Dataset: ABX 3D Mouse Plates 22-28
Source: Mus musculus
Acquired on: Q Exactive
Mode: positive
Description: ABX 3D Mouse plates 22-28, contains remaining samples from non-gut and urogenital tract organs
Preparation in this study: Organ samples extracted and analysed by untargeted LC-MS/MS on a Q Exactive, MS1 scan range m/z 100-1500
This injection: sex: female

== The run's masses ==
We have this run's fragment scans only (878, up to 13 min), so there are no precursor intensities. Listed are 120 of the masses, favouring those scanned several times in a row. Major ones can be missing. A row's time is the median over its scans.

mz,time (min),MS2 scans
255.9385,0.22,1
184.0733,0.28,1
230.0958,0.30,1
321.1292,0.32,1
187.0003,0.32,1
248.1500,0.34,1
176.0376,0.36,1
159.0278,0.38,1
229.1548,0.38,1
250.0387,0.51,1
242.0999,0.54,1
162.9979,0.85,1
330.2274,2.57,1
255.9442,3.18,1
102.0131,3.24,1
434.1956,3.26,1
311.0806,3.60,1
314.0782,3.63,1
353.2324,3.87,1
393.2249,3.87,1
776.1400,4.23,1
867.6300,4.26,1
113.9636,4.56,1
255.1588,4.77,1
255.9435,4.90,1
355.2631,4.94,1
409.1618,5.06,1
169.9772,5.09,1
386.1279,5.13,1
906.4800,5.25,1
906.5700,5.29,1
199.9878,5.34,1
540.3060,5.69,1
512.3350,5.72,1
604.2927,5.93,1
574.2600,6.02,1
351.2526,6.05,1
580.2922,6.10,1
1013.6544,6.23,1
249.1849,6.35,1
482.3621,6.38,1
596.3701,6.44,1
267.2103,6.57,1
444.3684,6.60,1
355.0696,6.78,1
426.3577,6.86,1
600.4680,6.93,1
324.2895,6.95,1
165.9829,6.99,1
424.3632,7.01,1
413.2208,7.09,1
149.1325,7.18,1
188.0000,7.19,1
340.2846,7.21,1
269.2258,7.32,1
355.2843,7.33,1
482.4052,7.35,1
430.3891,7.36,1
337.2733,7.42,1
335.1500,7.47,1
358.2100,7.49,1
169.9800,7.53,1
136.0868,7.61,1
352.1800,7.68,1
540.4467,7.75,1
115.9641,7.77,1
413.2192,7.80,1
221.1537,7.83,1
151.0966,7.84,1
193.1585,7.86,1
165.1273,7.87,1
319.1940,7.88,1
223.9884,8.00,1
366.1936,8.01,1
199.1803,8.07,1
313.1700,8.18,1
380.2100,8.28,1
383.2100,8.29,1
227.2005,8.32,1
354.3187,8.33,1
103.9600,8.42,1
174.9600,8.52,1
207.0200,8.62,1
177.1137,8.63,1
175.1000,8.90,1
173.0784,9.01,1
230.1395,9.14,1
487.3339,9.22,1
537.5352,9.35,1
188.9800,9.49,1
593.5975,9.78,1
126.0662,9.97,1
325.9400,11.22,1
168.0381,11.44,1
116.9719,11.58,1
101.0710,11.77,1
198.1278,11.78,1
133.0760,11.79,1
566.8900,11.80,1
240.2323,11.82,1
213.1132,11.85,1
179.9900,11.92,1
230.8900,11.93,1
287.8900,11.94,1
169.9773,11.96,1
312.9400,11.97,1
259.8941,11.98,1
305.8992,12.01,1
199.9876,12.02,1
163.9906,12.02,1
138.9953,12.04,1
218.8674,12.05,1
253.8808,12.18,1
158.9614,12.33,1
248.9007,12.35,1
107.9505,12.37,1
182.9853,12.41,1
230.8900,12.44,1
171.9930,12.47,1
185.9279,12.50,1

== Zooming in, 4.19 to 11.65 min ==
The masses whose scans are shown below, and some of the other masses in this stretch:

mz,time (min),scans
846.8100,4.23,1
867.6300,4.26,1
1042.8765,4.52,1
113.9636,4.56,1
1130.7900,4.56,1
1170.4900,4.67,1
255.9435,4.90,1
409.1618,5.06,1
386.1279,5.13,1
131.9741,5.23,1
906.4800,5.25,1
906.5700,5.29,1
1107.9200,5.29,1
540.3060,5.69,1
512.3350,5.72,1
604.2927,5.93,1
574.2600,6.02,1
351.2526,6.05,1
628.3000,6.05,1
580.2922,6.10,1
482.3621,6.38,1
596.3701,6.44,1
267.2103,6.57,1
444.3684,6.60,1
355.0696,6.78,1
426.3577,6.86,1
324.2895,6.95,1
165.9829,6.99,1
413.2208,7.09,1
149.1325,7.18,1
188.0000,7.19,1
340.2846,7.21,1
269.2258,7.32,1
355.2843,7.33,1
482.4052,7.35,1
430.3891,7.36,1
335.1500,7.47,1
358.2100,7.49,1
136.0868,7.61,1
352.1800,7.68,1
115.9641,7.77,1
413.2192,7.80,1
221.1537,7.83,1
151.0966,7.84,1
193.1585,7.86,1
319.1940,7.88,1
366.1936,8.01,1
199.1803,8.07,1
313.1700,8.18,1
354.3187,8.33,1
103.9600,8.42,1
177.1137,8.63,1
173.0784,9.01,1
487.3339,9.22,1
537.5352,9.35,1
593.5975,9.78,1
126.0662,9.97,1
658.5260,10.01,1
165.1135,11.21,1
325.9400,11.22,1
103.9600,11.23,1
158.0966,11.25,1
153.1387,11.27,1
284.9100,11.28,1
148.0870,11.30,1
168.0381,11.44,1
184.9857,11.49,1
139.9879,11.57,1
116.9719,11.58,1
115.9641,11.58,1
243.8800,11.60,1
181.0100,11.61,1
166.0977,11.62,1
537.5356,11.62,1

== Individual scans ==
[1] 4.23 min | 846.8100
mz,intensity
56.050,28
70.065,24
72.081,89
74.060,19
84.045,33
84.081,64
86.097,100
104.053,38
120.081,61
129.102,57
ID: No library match. No confident formula. Low-mass fragments fit 129.102 C6H13N2O+, 120.081 C8H10N+, 86.097 C5H12N+, 84.081 C5H10N+, 84.045 C4H6NO+, 74.060 C3H8NO+, 72.081 C4H10N+, 70.065 C4H8N+, 56.050 C3H6N+. Commonly read as 120.081 (phenylalanine immonium), 86.097 (leucine or isoleucine immonium), 84.081 (lysine or pipecolate immonium), though other structures fit.

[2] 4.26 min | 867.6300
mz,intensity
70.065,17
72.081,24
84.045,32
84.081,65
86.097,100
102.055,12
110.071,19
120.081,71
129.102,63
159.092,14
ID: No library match. No confident formula. Low-mass fragments fit 159.092 C10H11N2+, 129.102 C6H13N2O+, 120.081 C8H10N+, 110.071 C5H8N3+, 102.055 C4H8NO2+, 86.097 C5H12N+, 84.081 C5H10N+, 84.045 C4H6NO+, 72.081 C4H10N+, 70.065 C4H8N+. Commonly read as 120.081 (phenylalanine immonium), 110.071 (histidine immonium), 86.097 (leucine or isoleucine immonium), though other structures fit.

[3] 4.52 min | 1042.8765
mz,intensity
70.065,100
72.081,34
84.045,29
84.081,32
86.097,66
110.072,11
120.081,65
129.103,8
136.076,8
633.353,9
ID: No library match. No confident formula. Low-mass fragments fit 136.076 C8H10NO+, 120.081 C8H10N+, 110.072 C5H8N3+, 86.097 C5H12N+, 84.081 C5H10N+, 84.045 C4H6NO+, 72.081 C4H10N+, 70.065 C4H8N+. Commonly read as 120.081 (phenylalanine immonium), 86.097 (leucine or isoleucine immonium), 84.081 (lysine or pipecolate immonium), though other structures fit.

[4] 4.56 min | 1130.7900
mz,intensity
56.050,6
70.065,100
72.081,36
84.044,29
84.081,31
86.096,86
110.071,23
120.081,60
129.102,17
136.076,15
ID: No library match. No confident formula. Low-mass fragments fit 136.076 C8H10NO+, 129.102 C6H13N2O+, 120.081 C8H10N+, 110.071 C5H8N3+, 86.096 C5H12N+, 84.081 C5H10N+, 84.044 C4H6NO+, 72.081 C4H10N+, 70.065 C4H8N+, 56.050 C3H6N+. Commonly read as 120.081 (phenylalanine immonium), 110.071 (histidine immonium), 86.096 (leucine or isoleucine immonium), though other structures fit.

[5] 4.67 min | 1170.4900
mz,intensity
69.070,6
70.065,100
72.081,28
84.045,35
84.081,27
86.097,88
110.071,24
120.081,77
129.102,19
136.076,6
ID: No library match. No confident formula. Low-mass fragments fit 136.076 C8H10NO+, 129.102 C6H13N2O+, 120.081 C8H10N+, 110.071 C5H8N3+, 86.097 C5H12N+, 84.081 C5H10N+, 84.045 C4H6NO+, 72.081 C4H10N+, 70.065 C4H8N+, 69.070 C5H9+. Commonly read as 120.081 (phenylalanine immonium), 110.071 (histidine immonium), 86.097 (leucine or isoleucine immonium), though other structures fit.

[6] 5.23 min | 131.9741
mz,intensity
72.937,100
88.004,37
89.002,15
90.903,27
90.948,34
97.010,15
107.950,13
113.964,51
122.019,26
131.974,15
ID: Probably not a sample metabolite as such: iron adduct ion, FeC2H6NO2+.

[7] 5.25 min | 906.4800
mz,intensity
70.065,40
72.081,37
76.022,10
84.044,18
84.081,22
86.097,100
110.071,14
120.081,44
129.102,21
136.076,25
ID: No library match. No confident formula. Low-mass fragments fit 136.076 C8H10NO+, 129.102 C6H13N2O+, 120.081 C8H10N+, 110.071 C5H8N3+, 86.097 C5H12N+, 84.081 C5H10N+, 84.044 C4H6NO+, 72.081 C4H10N+, 70.065 C4H8N+. Commonly read as 136.076 (tyrosine immonium), 120.081 (phenylalanine immonium), 86.097 (leucine or isoleucine immonium), though other structures fit.

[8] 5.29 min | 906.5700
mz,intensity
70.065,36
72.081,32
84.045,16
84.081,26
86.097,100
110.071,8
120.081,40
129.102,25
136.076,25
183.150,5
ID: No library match. No confident formula. Low-mass fragments fit 136.076 C8H10NO+, 129.102 C6H13N2O+, 120.081 C8H10N+, 110.071 C5H8N3+, 86.097 C5H12N+, 84.081 C5H10N+, 84.045 C4H6NO+, 72.081 C4H10N+, 70.065 C4H8N+. Commonly read as 136.076 (tyrosine immonium), 120.081 (phenylalanine immonium), 86.097 (leucine or isoleucine immonium), though other structures fit.

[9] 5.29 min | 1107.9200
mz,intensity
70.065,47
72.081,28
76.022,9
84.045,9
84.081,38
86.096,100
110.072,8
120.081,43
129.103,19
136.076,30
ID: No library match. No confident formula. Low-mass fragments fit 136.076 C8H10NO+, 129.103 C6H13N2O+, 120.081 C8H10N+, 86.096 C5H12N+, 84.081 C5H10N+, 84.045 C4H6NO+, 72.081 C4H10N+, 70.065 C4H8N+. Commonly read as 136.076 (tyrosine immonium), 120.081 (phenylalanine immonium), 86.096 (leucine or isoleucine immonium), though other structures fit.

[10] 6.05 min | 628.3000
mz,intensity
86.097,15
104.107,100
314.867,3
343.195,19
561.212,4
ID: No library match. No confident formula. Low-mass fragments fit 104.107 C5H14NO+, 86.097 C5H12N+. Commonly read as 104.107 (choline), 86.097 (leucine or isoleucine immonium), though other structures fit.

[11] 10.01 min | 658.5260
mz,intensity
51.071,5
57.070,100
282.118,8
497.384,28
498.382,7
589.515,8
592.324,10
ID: [M+NH4]+ of C37H68O8; a weak lead is CCCCC(CC)C(=O)OCC(COC(=O)C(CC)CCCC)(COC(=O)C(CC)CCCC)COC(=O)C(CC)CCCC or something close to it. Class: Carboxylic acids and derivatives.
Annotated peaks:
- 57.070: C4H9+
- 282.118: C10H20NO8+
- 497.384: C29H53O6+
Candidates for C37H68O8 [M+NH4]+, with the chance of each:
- 43% CCCCC(CC)C(=O)OCC(COC(=O)C(CC)CCCC)(COC(=O)C(CC)CCCC)COC(=O)C(CC)CCCC
- 13% CCCC(CCC)C(=O)OCC(COC(=O)C(CCC)CCC)(COC(=O)C(CCC)CCC)COC(=O)C(CCC)CCC
- 5% CC(C)C(C(=O)OCC(COC(=O)C(C(C)C)C(C)C)(COC(=O)C(C(C)C)C(C)C)COC(=O)C(C(C)C)C(C)C)C(C)C
- 4% [3-octanoyloxy-2,2-bis(octanoyloxymethyl)propyl] octanoate, CCCCCCCC(=O)OCC(COC(=O)CCCCCCC)(COC(=O)CCCCCCC)COC(=O)CCCCCCC
- 35% something else

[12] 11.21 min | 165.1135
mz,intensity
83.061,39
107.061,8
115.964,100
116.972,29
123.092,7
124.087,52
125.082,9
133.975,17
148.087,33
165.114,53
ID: Best ion formula, uncertain: C8H13N4+.

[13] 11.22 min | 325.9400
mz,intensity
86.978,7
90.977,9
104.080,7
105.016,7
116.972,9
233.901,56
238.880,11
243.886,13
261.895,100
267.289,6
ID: Likely inorganic or metal-containing ion.

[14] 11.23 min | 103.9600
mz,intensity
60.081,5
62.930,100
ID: Likely inorganic or metal-containing ion. A better scan would help confirm this.

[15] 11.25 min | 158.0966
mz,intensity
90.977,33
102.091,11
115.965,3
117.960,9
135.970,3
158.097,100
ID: Likely inorganic or metal-containing ion. A better scan would help confirm this.

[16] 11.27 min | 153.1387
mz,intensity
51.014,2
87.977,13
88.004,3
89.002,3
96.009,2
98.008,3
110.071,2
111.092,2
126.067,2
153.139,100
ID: Best ion formula, uncertain: C9H17N2+. A better scan would help confirm this.

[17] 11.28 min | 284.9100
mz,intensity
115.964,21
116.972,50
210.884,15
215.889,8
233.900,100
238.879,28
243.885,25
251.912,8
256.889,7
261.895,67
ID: Likely inorganic or metal-containing ion.

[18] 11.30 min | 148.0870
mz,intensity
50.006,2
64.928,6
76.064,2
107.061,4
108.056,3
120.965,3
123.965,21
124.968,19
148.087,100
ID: Best ion formula, uncertain: C8H10N3+.

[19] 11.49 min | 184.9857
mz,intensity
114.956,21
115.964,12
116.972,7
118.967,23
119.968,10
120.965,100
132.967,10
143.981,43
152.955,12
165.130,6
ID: Likely inorganic or metal-containing ion.

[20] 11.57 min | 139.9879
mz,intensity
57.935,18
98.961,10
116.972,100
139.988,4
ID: Likely inorganic or metal-containing ion. A better scan would help confirm this.

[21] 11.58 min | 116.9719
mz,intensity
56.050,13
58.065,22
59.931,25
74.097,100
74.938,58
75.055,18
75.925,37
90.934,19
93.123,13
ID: Likely inorganic or metal-containing ion. A better scan would help confirm this.

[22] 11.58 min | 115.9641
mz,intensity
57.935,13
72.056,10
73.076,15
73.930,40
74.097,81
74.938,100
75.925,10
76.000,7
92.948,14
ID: Likely inorganic or metal-containing ion.

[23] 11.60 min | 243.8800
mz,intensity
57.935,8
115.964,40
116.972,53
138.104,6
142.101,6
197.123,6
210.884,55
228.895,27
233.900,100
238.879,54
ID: Likely inorganic or metal-containing ion.

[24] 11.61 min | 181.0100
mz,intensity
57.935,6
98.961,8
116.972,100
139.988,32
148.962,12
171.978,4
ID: Likely inorganic or metal-containing ion.

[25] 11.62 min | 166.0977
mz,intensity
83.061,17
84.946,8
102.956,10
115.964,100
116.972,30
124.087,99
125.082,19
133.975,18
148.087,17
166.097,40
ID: The ion is C8H12N3O+. A better scan would help confirm this.

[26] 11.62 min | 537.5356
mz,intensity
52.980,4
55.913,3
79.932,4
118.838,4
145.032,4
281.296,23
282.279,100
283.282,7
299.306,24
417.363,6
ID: [M+H]+ of C34H68N2O2; a weak lead is N-[2-(hexadecanoylamino)ethyl]hexadecanamide, CCCCCCCCCCCCCCCC(=O)NCCNC(=O)CCCCCCCCCCCCCCC or something close to it. Class: Fatty Acyls.
Annotated peaks:
- 281.296: C18H37N2+
- 282.279: C18H36NO+
- 299.306: C18H39N2O+

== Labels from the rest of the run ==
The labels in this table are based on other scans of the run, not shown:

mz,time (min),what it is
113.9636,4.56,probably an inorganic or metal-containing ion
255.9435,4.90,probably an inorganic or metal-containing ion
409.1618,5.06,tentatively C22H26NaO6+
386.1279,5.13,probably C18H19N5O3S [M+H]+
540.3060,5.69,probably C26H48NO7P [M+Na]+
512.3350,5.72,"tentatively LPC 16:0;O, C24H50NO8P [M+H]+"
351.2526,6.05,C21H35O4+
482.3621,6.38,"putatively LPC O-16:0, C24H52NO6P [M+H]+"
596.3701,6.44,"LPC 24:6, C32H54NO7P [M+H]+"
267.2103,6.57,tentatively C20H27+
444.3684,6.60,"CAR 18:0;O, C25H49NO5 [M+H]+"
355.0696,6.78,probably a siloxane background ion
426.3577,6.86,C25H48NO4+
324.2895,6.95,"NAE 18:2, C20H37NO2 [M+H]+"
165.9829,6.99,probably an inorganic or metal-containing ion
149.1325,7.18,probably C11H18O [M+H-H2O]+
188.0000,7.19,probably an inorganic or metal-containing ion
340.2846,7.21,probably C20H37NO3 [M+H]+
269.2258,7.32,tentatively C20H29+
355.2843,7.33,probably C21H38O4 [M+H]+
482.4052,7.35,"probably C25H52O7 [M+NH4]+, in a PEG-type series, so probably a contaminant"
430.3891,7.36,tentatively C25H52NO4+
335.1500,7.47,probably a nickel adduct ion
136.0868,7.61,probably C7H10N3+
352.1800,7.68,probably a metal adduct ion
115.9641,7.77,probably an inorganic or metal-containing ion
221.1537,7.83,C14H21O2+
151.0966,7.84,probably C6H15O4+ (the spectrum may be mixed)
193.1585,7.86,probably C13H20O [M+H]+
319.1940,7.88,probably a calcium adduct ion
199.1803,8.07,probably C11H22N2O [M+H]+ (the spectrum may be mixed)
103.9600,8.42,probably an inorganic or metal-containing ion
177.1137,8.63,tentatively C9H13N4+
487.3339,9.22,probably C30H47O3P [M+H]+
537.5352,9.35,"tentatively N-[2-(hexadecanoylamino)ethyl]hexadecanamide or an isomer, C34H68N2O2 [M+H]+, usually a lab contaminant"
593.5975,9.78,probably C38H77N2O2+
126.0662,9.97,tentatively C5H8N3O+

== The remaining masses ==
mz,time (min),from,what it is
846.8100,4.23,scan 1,unknown
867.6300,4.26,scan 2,unknown
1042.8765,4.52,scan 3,unknown
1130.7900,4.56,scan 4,unknown
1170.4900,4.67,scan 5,unknown
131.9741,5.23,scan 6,probably an iron adduct ion
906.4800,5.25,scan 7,unknown
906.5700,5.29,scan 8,unknown
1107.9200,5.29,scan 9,unknown
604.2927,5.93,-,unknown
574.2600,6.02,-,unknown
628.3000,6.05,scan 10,unknown
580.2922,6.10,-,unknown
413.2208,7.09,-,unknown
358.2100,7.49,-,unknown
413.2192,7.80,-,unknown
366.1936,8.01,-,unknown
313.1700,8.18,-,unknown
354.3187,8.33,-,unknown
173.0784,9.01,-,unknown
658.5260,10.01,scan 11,"tentatively CCCCC(CC)C(=O)OCC(COC(=O)C(CC)CCCC)(COC(=O)C(CC)CCCC)COC(=O)C(CC)CCCC or an isomer, C37H68O8 [M+NH4]+, usually a lab contaminant"
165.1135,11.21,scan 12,tentatively C8H13N4+
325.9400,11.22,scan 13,probably an inorganic or metal-containing ion
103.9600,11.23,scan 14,probably an inorganic or metal-containing ion
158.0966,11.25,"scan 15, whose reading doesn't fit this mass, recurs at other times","unknown (perhaps background, or a peak's tail)"
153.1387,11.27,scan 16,tentatively C9H17N2+
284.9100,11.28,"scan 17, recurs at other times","probably an inorganic or metal-containing ion (perhaps background, or a peak's tail)"
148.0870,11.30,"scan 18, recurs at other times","tentatively C8H10N3+ (perhaps background, or a peak's tail)"
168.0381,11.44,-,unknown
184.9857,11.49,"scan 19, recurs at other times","probably an inorganic or metal-containing ion (perhaps background, or a peak's tail)"
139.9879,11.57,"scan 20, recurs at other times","probably an inorganic or metal-containing ion (perhaps background, or a peak's tail)"
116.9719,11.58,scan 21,probably an inorganic or metal-containing ion
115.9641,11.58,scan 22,probably an inorganic or metal-containing ion
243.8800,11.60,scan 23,probably an inorganic or metal-containing ion
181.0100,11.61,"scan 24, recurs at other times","probably an inorganic or metal-containing ion (perhaps background, or a peak's tail)"
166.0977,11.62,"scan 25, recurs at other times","probably C8H12N3O+ (perhaps background, or a peak's tail)"
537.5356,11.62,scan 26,"tentatively N-[2-(hexadecanoylamino)ethyl]hexadecanamide or an isomer, C34H68N2O2 [M+H]+, usually a lab contaminant"